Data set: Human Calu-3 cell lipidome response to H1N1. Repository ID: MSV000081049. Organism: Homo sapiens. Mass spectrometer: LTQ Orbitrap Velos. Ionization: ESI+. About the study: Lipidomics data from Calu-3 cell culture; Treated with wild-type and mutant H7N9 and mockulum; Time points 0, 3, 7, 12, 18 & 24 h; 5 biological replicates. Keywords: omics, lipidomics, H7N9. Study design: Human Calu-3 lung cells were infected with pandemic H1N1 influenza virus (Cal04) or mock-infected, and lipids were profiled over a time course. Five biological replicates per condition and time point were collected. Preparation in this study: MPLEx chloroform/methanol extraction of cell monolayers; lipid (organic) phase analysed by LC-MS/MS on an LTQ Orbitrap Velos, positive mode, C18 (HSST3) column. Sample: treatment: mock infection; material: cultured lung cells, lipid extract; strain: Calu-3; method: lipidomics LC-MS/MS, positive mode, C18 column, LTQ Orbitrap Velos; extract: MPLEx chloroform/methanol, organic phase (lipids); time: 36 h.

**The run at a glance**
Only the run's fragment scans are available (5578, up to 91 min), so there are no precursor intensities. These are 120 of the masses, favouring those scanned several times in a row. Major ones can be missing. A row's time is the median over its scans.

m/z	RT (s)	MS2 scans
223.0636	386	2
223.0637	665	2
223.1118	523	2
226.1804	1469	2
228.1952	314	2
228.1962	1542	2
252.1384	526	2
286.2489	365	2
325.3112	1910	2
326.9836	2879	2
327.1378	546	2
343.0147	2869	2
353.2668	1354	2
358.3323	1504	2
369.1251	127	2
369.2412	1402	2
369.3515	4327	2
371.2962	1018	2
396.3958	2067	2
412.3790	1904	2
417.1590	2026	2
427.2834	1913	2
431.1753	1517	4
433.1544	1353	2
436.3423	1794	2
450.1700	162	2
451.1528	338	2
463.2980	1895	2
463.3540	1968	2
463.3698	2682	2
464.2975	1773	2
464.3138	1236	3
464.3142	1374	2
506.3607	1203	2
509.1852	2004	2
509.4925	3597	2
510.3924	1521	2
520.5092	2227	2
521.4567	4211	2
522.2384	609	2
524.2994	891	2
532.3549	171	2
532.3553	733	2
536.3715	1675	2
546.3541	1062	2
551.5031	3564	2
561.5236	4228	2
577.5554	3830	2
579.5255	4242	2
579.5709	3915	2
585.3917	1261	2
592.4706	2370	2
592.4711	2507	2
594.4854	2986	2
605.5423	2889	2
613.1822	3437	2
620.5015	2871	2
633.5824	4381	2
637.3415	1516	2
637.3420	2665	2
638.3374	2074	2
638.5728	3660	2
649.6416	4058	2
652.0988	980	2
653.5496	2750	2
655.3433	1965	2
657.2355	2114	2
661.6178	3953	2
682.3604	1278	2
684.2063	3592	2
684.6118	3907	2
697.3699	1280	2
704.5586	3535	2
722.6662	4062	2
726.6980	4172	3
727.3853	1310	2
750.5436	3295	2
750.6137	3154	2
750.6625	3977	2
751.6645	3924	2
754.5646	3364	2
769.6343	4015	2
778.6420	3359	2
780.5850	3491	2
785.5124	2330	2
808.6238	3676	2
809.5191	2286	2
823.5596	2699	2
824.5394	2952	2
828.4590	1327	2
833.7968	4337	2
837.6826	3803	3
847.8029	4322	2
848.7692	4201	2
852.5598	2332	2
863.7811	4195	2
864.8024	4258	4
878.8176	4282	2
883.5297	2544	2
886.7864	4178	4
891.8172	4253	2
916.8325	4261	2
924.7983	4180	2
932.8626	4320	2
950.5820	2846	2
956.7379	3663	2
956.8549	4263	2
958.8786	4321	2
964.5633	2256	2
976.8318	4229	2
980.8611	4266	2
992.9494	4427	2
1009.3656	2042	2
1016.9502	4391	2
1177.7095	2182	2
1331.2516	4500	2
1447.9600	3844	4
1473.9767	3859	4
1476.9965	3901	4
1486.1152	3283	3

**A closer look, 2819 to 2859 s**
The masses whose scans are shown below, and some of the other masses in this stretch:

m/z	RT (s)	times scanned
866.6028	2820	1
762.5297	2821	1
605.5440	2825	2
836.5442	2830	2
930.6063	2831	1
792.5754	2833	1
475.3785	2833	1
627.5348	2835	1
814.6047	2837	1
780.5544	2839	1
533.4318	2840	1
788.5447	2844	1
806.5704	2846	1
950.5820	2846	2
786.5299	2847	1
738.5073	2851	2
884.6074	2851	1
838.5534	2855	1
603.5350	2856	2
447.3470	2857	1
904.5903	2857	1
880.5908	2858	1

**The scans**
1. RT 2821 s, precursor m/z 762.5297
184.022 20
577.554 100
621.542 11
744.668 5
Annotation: Tentative composition C40H77NO10P+. A better scan would help confirm this.
Peak formulas, by exact mass: 577.554: C38H73O3+

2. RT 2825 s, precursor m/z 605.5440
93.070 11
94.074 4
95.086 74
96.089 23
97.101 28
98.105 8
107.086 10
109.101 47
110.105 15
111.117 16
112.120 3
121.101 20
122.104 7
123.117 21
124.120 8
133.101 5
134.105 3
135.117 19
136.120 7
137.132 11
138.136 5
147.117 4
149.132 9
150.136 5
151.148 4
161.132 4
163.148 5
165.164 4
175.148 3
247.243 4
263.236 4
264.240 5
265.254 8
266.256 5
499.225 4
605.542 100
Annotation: Small ions: 165.164 C12H21+, 163.148 C12H19+, 161.132 C12H17+, 151.148 C11H19+, 149.132 C11H17+, 147.117 C11H15+, 137.132 C10H17+, 135.117 C10H15+, 133.101 C10H13+, 123.117 C9H15+, 121.101 C9H13+, 111.117 C8H15+, 109.101 C8H13+, 107.086 C8H11+, 97.101 C7H13+, 95.086 C7H11+, 93.070 C7H9+.

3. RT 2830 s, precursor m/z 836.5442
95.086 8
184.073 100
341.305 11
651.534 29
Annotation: C46H79NO10P+; most likely C46H78NO10P as [M+H]+. No structure assigned. Class: Glycerophospholipids.
Peak formulas, by exact mass: 95.086: C7H11+; 184.073: C5H15NO4P+; 341.305: C21H41O3+

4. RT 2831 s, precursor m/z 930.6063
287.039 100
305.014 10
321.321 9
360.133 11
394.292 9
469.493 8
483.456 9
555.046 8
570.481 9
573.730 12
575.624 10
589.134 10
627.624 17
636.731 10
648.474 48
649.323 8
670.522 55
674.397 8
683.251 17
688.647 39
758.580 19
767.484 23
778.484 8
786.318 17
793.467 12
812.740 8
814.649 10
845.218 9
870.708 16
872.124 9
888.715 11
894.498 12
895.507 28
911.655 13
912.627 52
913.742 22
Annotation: Tentative composition C49H89NO13P+.

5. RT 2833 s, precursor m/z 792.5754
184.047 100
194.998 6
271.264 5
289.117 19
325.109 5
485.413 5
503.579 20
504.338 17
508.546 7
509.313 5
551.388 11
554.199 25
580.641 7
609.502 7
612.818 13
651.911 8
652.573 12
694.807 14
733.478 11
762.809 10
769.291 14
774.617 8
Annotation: Tentative composition C42H83NO10P+. A better scan would help confirm this.

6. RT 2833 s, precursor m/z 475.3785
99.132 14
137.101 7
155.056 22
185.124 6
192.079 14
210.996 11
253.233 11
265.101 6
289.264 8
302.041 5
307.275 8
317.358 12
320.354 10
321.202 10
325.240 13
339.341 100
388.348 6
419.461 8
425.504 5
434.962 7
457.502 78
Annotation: Tentative composition C30H51O4+. A better scan would help confirm this.

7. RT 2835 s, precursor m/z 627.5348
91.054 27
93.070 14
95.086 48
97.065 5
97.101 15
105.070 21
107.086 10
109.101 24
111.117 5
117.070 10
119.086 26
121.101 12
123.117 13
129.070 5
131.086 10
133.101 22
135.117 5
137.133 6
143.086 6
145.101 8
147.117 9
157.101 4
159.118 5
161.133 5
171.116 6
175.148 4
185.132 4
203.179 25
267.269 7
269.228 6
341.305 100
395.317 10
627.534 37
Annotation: Tentative composition C41H71O4+.
Peak formulas, by exact mass: 91.054: C7H7+; 93.070: C7H9+; 95.086: C7H11+; 97.065: C6H9O+; 97.101: C7H13+; 105.070: C8H9+; 107.086: C8H11+; 109.101: C8H13+; 111.117: C8H15+; 117.070: C9H9+; 119.086: C9H11+; 121.101: C9H13+; 123.117: C9H15+; 129.070: C10H9+; 131.086: C10H11+; 133.101: C10H13+; 135.117: C10H15+; 137.133: C10H17+; 143.086: C11H11+; 145.101: C11H13+; 147.117: C11H15+; 157.101: C12H13+; 159.118: C12H15+; 161.133: C12H17+; 171.116: C13H15+; 175.148: C13H19+; 185.132: C14H17+; 203.179: C15H23+; 267.269: C18H35O+; 341.305: C21H41O3+; 395.317: C24H43O4+; 627.534: C41H71O4+ precursor

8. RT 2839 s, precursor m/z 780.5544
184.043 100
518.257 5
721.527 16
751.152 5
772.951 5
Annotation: Tentative composition C44H79NO8P+. Class: Glycerophospholipids.

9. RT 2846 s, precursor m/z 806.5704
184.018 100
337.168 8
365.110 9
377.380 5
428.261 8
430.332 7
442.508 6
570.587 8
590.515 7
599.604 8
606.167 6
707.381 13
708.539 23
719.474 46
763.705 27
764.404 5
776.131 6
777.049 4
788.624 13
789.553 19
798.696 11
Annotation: Tentative composition C46H81NO8P+. A better scan would help confirm this.

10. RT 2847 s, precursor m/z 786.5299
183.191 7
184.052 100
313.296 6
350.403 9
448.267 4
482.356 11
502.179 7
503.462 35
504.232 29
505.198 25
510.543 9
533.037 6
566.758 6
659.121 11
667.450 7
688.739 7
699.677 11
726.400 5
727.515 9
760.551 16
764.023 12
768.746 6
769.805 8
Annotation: Tentative composition C42H77NO10P+. A better scan would help confirm this.
Peak formulas, by exact mass: 448.267: C18H43NO9P+; 667.450: C41H64O5P+

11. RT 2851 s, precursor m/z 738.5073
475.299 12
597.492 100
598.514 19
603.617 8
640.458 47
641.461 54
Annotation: Fragments are those of a phosphatidylethanolamine. Mass fits PE 36:5, C41H72NO8P, as [M+H]+.
Peak formulas, by exact mass: 475.299: C28H44O4P+

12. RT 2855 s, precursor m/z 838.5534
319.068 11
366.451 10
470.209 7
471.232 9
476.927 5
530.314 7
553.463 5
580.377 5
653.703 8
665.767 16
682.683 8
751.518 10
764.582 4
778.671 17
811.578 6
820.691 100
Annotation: Tentative composition C46H79NO10P+. What was isolated is the M+2 isotope of that ion.

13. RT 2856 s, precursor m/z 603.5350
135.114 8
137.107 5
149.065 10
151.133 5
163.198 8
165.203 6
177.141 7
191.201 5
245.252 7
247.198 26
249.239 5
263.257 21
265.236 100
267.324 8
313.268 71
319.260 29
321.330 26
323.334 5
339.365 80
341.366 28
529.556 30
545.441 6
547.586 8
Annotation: Ion formula C39H71O4+; adduct and structure open. A better scan would help confirm this.

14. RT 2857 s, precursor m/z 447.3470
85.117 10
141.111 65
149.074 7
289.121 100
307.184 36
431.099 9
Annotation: Tentative composition C28H47O4+. Some main peaks are unassigned, so the spectrum may be mixed.

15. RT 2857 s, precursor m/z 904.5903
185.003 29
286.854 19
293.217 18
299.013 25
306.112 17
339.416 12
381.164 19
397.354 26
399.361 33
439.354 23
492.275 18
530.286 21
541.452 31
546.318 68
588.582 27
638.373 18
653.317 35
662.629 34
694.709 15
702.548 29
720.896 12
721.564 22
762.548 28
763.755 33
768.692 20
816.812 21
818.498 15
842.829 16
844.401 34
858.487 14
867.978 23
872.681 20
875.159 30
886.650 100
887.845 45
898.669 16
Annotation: Tentative composition C47H87NO13P+.

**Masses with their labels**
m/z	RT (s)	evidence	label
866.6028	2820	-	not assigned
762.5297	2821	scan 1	tentatively C40H77NO10P+
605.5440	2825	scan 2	not assigned
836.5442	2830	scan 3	probably C46H78NO10P [M+H]+
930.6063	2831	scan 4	tentatively C49H89NO13P+
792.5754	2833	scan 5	tentatively C42H83NO10P+
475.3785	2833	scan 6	tentatively C30H51O4+
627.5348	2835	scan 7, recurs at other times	tentatively C41H71O4+ (perhaps background, or a peak's tail)
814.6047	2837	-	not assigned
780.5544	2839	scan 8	tentatively C44H79NO8P+
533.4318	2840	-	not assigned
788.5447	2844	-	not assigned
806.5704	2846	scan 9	tentatively C46H81NO8P+
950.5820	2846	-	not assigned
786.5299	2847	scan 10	tentatively C42H77NO10P+
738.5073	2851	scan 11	PE 36:5, C41H72NO8P [M+H]+
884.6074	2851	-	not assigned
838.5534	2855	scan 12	perhaps an isotope peak of C46H79NO10P+
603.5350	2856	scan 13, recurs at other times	probably C39H71O4+ (perhaps background, or a peak's tail)
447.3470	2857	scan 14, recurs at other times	tentatively C28H47O4+ (the spectrum may be mixed) (perhaps background, or a peak's tail)
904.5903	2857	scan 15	tentatively C47H87NO13P+
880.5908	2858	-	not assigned